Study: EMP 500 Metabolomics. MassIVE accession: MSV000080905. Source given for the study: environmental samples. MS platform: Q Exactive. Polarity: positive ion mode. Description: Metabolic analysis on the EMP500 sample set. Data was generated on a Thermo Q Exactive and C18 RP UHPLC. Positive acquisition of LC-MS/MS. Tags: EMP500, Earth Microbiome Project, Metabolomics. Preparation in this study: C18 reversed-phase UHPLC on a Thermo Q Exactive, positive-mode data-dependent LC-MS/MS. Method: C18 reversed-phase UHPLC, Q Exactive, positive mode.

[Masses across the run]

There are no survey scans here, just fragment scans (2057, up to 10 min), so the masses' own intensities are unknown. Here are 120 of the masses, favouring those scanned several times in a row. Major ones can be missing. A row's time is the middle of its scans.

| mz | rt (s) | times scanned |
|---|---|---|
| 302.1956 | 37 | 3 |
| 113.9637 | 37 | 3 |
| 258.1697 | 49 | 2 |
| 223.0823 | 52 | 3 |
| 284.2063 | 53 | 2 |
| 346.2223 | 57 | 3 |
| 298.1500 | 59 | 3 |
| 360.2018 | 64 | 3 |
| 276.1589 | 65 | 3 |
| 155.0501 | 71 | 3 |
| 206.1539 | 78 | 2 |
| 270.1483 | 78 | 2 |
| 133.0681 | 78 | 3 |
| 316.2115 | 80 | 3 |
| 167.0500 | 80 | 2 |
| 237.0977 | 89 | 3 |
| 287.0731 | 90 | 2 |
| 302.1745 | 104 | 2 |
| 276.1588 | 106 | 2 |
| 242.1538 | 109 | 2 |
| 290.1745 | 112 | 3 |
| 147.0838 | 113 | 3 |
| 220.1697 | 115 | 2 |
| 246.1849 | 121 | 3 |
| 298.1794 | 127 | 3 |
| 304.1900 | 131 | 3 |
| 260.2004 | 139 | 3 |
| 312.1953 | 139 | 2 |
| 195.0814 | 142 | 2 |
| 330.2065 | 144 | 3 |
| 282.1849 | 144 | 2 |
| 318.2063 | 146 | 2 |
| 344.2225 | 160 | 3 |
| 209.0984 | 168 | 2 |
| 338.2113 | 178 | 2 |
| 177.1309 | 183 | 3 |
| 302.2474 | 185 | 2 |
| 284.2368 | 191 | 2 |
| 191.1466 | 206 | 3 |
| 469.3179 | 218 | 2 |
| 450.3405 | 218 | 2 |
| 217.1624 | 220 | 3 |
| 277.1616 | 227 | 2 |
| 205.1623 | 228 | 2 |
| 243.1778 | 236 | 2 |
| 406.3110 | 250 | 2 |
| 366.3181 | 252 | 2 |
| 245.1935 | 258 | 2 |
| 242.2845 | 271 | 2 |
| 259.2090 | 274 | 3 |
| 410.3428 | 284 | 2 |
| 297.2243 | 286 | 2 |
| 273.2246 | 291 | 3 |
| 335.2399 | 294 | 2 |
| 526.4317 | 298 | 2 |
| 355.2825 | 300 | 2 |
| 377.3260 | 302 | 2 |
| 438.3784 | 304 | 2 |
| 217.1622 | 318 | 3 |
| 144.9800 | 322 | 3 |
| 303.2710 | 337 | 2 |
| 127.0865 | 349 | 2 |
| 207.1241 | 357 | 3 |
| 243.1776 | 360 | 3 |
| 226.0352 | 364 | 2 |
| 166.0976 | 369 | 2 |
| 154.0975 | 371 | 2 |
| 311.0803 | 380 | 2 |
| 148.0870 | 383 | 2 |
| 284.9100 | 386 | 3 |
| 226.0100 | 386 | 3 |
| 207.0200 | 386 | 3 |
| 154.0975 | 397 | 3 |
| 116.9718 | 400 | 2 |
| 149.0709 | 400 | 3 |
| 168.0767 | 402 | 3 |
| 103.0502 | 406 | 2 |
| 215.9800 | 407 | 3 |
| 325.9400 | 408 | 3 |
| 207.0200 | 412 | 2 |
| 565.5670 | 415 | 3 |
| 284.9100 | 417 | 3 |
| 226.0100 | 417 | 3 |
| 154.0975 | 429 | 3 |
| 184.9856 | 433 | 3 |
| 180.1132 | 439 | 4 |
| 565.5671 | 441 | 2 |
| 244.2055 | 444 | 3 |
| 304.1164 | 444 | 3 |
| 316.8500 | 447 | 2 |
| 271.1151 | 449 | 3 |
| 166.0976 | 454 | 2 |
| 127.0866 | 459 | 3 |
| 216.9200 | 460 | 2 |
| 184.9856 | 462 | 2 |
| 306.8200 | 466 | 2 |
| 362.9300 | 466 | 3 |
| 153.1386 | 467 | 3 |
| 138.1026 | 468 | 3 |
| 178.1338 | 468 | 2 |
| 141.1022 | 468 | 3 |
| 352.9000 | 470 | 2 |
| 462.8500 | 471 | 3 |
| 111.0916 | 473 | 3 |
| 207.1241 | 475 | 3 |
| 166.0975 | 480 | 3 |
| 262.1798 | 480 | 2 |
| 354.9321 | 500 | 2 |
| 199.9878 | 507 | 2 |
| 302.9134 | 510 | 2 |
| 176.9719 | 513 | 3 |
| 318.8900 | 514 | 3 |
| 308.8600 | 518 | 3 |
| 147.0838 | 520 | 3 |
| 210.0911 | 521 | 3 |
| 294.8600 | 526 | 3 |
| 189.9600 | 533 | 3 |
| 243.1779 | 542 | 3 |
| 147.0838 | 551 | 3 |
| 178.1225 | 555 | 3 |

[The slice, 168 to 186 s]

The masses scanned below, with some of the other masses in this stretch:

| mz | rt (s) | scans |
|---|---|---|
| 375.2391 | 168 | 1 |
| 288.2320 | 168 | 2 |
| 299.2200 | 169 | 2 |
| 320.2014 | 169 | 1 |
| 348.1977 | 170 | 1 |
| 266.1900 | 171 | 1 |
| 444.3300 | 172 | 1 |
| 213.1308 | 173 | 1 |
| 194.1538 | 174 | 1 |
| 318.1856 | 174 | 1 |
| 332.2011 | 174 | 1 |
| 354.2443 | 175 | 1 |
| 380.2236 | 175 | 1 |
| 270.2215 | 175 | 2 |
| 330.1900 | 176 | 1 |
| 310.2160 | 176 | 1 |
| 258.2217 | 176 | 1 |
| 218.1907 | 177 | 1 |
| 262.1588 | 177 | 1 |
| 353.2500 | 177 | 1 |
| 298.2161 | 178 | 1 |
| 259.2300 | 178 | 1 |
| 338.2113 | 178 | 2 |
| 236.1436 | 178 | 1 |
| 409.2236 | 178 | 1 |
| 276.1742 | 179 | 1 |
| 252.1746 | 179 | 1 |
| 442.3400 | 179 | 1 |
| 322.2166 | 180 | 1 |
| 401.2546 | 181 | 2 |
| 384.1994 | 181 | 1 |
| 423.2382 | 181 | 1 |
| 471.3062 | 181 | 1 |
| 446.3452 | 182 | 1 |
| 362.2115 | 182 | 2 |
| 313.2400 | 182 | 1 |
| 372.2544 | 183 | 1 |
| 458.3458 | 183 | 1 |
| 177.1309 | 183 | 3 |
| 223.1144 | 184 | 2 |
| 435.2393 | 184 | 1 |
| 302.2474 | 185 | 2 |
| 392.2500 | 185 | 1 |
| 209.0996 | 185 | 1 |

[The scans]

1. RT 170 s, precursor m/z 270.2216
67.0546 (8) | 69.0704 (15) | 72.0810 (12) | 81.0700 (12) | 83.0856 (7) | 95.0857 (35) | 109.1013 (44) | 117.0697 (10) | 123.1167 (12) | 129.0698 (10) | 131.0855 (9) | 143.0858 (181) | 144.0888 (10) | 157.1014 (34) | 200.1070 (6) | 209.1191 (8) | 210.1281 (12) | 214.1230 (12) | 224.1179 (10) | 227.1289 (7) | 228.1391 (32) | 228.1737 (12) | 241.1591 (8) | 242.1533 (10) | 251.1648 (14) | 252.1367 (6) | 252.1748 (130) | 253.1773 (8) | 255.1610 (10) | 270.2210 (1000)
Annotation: Composition C19H28N+; not identified further. Estimated probability 0.95.
Peak assignments:
67.0546 C5H7+
69.0704 C5H9+
72.0810 C4H10N+
81.0700 C6H9+
95.0857 C7H11+
109.1013 C8H13+
117.0697 C9H9+
123.1167 C9H15+
129.0698 C10H9+
131.0855 C10H11+
143.0858 C11H11+
157.1014 C12H13+
228.1737 C16H22N+ (C3H6 lost)
270.2210 C19H28N+ (precursor)

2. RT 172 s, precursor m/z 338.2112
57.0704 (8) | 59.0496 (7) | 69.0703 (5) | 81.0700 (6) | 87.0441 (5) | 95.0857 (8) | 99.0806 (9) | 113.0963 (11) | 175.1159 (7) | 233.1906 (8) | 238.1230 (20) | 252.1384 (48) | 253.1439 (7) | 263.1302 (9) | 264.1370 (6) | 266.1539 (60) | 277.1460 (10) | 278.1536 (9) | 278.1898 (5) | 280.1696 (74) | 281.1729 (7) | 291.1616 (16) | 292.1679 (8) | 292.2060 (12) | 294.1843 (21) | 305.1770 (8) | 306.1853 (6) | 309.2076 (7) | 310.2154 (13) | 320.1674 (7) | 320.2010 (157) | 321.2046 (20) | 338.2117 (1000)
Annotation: Composition C22H28NO2+; not identified further. Estimated probability 1.00.
Peak assignments:
57.0704 C4H9+
59.0496 C3H7O+
95.0857 C7H11+
99.0806 C6H11O+
113.0963 C7H13O+
233.1906 C16H25O+
238.1230 C16H16NO+
252.1384 C17H18NO+ (C5H10O lost)
266.1539 C18H20NO+ (C4H8O lost)
278.1536 C19H20NO+ (C3H8O lost)
280.1696 C19H22NO+ (C3H6O lost)
291.1616 C20H21NO+•
292.2060 C21H26N+ (CH2O2 lost)
294.1843 C20H24NO+ (C2H4O lost)
310.2154 C21H28NO+ (CO lost)
320.2010 C22H26NO+ (H2O lost)
338.2117 C22H28NO2+ (precursor)

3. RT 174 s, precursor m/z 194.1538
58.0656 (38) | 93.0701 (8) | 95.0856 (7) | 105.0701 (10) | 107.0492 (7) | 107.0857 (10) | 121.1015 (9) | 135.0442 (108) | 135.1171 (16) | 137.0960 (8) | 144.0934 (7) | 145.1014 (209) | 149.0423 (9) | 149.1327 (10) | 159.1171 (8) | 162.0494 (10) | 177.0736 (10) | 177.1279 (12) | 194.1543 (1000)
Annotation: Ion C12H20NO+, likely [M+H]+ of C12H19NO; structure open. Estimated probability 0.74.
Peak assignments:
58.0656 C3H8N+
105.0701 C8H9+ (C4H11NO lost)
107.0857 C8H11+ (C4H9NO lost)
121.1015 C9H13+ (C3H7NO lost)
135.1171 C10H15+ (C2H5NO lost)
145.1014 C11H13+
149.1327 C11H17+ (CH3NO lost)
177.1279 C12H17O+ (NH3 lost)
194.1543 C12H20NO+ (precursor)

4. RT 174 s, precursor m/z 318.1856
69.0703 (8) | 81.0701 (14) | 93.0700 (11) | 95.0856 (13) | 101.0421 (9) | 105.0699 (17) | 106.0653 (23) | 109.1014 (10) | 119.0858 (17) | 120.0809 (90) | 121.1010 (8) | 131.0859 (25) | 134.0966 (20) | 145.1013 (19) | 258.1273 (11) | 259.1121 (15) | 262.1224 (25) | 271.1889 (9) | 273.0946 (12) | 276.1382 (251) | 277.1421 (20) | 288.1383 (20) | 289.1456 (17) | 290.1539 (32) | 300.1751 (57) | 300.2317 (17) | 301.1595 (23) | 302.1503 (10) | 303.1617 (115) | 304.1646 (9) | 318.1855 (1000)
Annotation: Ion C22H24NO+, likely [M+H]+ of C22H23NO; structure open. Estimated probability 0.90.
Peak assignments:
81.0701 C6H9+
93.0700 C7H9+
95.0856 C7H11+
105.0699 C8H9+
106.0653 C7H8N+
119.0858 C9H11+
120.0809 C8H10N+
131.0859 C10H11+
134.0966 C9H12N+
145.1013 C11H13+
258.1273 C19H16N+ (C3H8O lost)
259.1121 C19H15O+ (C3H9N lost)
262.1224 C18H16NO+ (C4H8 lost)
276.1382 C19H18NO+ (C3H6 lost)
288.1383 C20H18NO+ (C2H6 lost)
290.1539 C20H20NO+ (C2H4 lost)
300.1751 C22H22N+ (H2O lost)
301.1595 C22H21O+ (NH3 lost)
303.1617 C21H21NO+•
318.1855 C22H24NO+ (precursor)

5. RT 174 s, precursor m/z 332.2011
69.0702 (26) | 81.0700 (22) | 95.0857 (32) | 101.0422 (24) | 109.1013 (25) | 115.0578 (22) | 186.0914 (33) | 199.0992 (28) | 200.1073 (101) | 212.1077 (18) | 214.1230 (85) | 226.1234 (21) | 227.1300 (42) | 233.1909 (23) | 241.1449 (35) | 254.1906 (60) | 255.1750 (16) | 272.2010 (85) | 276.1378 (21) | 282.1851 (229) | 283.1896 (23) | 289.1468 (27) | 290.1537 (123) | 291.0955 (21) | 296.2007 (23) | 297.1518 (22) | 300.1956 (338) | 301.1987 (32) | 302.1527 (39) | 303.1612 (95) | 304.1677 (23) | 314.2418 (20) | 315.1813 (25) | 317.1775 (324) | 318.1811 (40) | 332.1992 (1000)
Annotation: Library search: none. Formula: undetermined. Neutral losses: C3H6 to 290.1537. Low-mass fragments fit 109.1013 C8H13+, 95.0857 C7H11+, 81.0700 C6H9+, 69.0702 C5H9+.

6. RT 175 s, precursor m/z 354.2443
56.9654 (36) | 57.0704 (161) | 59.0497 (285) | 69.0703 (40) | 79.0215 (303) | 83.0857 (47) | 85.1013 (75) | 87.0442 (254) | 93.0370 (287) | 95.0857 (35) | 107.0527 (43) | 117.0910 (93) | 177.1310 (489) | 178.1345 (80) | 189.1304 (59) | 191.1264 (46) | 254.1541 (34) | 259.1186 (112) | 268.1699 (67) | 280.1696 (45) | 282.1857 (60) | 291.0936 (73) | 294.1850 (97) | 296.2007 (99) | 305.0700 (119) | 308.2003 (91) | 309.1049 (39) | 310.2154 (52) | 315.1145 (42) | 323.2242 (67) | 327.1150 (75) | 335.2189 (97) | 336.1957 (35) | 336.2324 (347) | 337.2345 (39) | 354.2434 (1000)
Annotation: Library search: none. Formula: undetermined. Low-mass fragments fit 95.0857 C7H11+, 87.0442 C4H7O2+, 85.1013 C6H13+, 83.0857 C6H11+, 69.0703 C5H9+, 59.0497 C3H7O+, 57.0704 C4H9+.

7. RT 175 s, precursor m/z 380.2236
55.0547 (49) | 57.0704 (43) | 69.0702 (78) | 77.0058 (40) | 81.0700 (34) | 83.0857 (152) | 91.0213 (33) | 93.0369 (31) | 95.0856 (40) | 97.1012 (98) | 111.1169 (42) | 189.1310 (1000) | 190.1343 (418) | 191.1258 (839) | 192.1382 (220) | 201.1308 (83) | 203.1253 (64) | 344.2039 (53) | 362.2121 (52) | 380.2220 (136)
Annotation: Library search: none. Formula: undetermined. Low-mass fragments fit 97.1012 C7H13+, 83.0857 C6H11+, 69.0702 C5H9+.

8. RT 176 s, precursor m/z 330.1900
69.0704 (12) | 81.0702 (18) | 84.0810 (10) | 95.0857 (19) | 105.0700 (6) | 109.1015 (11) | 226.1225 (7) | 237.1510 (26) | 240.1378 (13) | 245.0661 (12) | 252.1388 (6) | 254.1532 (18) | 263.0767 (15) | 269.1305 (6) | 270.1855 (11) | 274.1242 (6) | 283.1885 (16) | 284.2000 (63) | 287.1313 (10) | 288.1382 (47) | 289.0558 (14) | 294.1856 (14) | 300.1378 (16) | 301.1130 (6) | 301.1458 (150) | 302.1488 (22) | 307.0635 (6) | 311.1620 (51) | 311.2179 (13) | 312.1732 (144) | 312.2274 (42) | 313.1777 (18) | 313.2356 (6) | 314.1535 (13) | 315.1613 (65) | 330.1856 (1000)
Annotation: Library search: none. Formula: undetermined. Low-mass fragments fit 109.1015 C8H13+, 95.0857 C7H11+, 84.0810 C5H10N+, 81.0702 C6H9+, 69.0704 C5H9+.

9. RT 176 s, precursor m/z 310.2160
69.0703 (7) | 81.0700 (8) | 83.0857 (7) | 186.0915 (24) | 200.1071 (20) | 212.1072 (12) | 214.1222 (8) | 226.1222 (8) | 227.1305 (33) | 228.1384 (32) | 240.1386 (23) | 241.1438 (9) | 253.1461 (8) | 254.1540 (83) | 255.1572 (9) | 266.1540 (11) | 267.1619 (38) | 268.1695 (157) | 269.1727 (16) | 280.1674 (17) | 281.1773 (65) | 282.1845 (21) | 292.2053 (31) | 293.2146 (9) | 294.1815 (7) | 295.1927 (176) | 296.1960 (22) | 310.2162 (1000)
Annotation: Ion C21H28NO+, likely [M+H]+ of C21H27NO; structure open. Estimated probability 0.86.
Peak assignments:
81.0700 C6H9+
83.0857 C6H11+
186.0915 C12H12NO+
200.1071 C13H14NO+
212.1072 C14H14NO+ (C7H14 lost)
214.1222 C14H16NO+ (C7H12 lost)
226.1222 C15H16NO+ (C6H12 lost)
227.1305 C15H17NO+•
228.1384 C15H18NO+ (C6H10 lost)
240.1386 C16H18NO+ (C5H10 lost)
254.1540 C17H20NO+ (C4H8 lost)
266.1540 C18H20NO+ (C3H8 lost)
267.1619 C18H21NO+•
268.1695 C18H22NO+ (C3H6 lost)
281.1773 C19H23NO+•
282.1845 C19H24NO+ (C2H4 lost)
292.2053 C21H26N+ (H2O lost)
295.1927 C20H25NO+•
310.2162 C21H28NO+ (precursor)
Possible structures for C21H27NO [M+H]+ (probability):
Pseudopteroxazole, CC(C)=CC1CC(C)C2CCC(C)c3c2c1c(C)c1ncoc31 0.11
not listed 0.89

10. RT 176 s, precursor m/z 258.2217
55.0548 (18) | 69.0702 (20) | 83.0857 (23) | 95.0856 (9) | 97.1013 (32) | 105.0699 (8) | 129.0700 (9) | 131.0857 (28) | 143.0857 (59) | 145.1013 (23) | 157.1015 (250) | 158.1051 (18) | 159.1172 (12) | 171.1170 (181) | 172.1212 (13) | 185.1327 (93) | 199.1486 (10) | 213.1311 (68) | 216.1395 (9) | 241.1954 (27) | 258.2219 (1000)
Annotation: Composition C18H28N+; not identified further. Estimated probability 0.99.
Peak assignments:
55.0548 C4H7+
69.0702 C5H9+
83.0857 C6H11+
97.1013 C7H13+
131.0857 C10H11+
143.0857 C11H11+
145.1013 C11H13+
157.1015 C12H13+
159.1172 C12H15+ (C6H13N lost)
171.1170 C13H15+ (C5H13N lost)
185.1327 C14H17+ (C4H11N lost)
199.1486 C15H19+ (C3H9N lost)
241.1954 C18H25+ (NH3 lost)
258.2219 C18H28N+ (precursor)

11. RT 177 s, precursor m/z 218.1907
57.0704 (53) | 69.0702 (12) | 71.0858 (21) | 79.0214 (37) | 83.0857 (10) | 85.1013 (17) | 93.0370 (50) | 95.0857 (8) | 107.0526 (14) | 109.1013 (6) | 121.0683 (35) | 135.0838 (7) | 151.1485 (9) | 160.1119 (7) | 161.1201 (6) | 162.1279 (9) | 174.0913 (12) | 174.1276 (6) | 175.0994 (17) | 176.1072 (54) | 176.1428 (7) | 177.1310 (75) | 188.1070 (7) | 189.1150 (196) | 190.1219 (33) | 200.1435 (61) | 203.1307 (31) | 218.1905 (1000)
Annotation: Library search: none. Formula: undetermined. Low-mass fragments fit 85.1013 C6H13+, 83.0857 C6H11+, 71.0858 C5H11+, 69.0702 C5H9+, 57.0704 C4H9+.

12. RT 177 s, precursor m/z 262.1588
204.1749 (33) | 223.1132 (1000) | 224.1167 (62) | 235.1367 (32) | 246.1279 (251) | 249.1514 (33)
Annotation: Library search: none. Tentative formulas, best first: C11H24N3O2S+ 0.35.

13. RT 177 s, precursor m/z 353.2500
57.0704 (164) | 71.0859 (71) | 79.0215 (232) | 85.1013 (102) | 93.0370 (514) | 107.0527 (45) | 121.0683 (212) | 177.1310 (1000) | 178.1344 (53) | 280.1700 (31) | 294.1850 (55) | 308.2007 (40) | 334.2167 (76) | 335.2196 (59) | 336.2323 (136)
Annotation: The ion at 177.1310 would be the monomer if this is a proton-bound dimer. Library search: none. Tentative formulas, best first: C21H37O2S+ 0.41. Low-mass fragments fit 85.1013 C6H13+, 71.0859 C5H11+, 57.0704 C4H9+.

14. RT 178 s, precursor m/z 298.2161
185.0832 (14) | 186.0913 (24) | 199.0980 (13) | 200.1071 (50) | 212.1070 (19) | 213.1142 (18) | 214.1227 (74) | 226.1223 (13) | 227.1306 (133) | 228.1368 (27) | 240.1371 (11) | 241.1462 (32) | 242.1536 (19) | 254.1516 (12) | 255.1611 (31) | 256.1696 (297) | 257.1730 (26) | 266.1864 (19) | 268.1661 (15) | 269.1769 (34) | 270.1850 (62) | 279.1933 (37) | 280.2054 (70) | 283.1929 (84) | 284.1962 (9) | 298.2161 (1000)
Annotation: Ion C20H28NO+, likely [M+H]+ of C20H27NO; structure open. Estimated probability 0.83.
Peak assignments:
186.0913 C12H12NO+
200.1071 C13H14NO+ (C7H14 lost)
212.1070 C14H14NO+ (C6H14 lost)
214.1227 C14H16NO+ (C6H12 lost)
226.1223 C15H16NO+ (C5H12 lost)
227.1306 C15H17NO+•
241.1462 C16H19NO+•
242.1536 C16H20NO+ (C4H8 lost)
255.1611 C17H21NO+•
256.1696 C17H22NO+ (C3H6 lost)
269.1769 C18H23NO+•
270.1850 C18H24NO+ (C2H4 lost)
280.2054 C20H26N+ (H2O lost)
283.1929 C19H25NO+•
298.2161 C20H28NO+ (precursor)

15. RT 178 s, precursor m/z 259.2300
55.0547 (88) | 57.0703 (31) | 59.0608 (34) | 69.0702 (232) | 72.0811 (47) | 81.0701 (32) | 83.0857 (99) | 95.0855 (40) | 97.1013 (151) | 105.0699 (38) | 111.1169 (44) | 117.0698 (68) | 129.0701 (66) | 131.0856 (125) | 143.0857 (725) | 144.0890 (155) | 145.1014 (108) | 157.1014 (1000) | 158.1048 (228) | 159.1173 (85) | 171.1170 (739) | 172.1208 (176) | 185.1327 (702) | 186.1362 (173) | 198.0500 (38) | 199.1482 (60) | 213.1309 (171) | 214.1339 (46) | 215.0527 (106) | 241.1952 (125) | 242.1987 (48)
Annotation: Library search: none. Formula: undetermined. Low-mass fragments fit 55.0547 C4H7+.

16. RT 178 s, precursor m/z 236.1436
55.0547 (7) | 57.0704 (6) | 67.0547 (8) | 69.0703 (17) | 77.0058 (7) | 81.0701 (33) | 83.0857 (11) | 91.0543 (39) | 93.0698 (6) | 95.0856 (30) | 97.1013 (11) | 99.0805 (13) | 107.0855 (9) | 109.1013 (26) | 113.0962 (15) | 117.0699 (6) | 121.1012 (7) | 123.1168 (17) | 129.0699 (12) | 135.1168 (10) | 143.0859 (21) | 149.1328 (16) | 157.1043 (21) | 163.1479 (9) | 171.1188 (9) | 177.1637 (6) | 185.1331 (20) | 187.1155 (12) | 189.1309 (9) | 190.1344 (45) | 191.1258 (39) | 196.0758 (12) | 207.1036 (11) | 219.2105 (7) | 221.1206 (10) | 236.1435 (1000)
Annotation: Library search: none. Formula: undetermined. Low-mass fragments fit 143.0859 C11H11+, 129.0699 C10H9+, 117.0699 C9H9+, 97.1013 C7H13+, 91.0543 C7H7+, 83.0857 C6H11+, 69.0703 C5H9+, 57.0704 C4H9+, 55.0547 C4H7+.

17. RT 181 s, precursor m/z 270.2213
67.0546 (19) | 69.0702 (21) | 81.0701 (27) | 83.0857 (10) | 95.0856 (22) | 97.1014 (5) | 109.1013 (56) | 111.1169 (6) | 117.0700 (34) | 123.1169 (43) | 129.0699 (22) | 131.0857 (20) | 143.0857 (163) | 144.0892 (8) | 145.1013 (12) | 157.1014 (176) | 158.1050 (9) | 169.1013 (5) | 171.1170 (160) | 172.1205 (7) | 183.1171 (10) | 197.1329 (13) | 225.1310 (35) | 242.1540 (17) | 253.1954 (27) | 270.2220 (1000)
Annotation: Composition C19H28N+; not identified further. Estimated probability 0.95.
Peak assignments:
67.0546 C5H7+
69.0702 C5H9+
81.0701 C6H9+
83.0857 C6H11+
95.0856 C7H11+
109.1013 C8H13+
117.0700 C9H9+
123.1169 C9H15+
129.0699 C10H9+
131.0857 C10H11+
143.0857 C11H11+
145.1013 C11H13+
157.1014 C12H13+
171.1170 C13H15+ (C6H13N lost)
183.1171 C14H15+ (C5H13N lost)
197.1329 C15H17+ (C4H11N lost)
253.1954 C19H25+ (NH3 lost)
270.2220 C19H28N+ (precursor)

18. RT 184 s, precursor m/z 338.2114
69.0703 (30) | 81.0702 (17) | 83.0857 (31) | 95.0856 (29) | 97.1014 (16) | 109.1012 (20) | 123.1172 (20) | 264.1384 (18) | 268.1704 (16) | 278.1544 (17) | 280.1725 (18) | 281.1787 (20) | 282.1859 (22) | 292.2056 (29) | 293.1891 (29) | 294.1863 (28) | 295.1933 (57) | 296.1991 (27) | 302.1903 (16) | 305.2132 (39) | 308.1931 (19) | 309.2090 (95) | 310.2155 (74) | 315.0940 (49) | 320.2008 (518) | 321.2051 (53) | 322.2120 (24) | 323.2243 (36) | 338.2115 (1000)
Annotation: Ion C22H28NO2+, likely [M+H]+ of C22H27NO2; structure open. Estimated probability 0.86.
Peak assignments:
69.0703 C5H9+
83.0857 C6H11+
95.0856 C7H11+
282.1859 C19H24NO+ (C3H4O lost)
292.2056 C21H26N+ (CH2O2 lost)
293.1891 C21H25O+ (CH3NO lost)
294.1863 C20H24NO+ (C2H4O lost)
295.1933 C20H25NO+•
309.2090 C21H27NO+•
310.2155 C21H28NO+ (CO lost)
320.2008 C22H26NO+ (H2O lost)
338.2115 C22H28NO2+ (precursor)

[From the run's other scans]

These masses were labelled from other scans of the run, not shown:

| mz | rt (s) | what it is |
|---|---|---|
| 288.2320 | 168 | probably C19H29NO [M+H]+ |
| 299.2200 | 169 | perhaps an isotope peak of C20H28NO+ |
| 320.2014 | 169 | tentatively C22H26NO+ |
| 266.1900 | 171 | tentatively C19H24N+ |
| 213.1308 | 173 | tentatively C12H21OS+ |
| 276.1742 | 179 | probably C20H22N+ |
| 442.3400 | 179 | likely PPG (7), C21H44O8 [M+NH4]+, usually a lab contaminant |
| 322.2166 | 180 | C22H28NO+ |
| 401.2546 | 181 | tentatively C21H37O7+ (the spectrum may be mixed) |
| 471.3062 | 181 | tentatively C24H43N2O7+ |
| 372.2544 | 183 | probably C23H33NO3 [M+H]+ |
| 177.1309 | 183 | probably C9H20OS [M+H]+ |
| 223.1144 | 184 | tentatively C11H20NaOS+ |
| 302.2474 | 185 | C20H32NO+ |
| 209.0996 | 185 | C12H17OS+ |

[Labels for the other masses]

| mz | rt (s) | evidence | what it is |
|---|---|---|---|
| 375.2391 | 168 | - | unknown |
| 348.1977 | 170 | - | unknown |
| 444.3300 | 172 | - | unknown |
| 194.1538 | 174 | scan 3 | probably C12H19NO [M+H]+ |
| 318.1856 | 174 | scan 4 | probably C22H23NO [M+H]+ |
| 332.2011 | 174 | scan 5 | unknown |
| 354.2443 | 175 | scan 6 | unknown |
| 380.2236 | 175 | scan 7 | unknown |
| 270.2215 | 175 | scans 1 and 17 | C19H28N+ |
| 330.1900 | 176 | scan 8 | unknown |
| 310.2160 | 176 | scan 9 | probably C21H27NO [M+H]+ |
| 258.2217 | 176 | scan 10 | C18H28N+ |
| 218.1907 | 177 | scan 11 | unknown |
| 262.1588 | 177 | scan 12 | unknown |
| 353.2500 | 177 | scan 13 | unknown |
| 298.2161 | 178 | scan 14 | probably C20H27NO [M+H]+ |
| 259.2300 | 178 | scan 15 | unknown |
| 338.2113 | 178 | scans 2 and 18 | probably C22H27NO2 [M+H]+ |
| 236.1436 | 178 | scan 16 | unknown |
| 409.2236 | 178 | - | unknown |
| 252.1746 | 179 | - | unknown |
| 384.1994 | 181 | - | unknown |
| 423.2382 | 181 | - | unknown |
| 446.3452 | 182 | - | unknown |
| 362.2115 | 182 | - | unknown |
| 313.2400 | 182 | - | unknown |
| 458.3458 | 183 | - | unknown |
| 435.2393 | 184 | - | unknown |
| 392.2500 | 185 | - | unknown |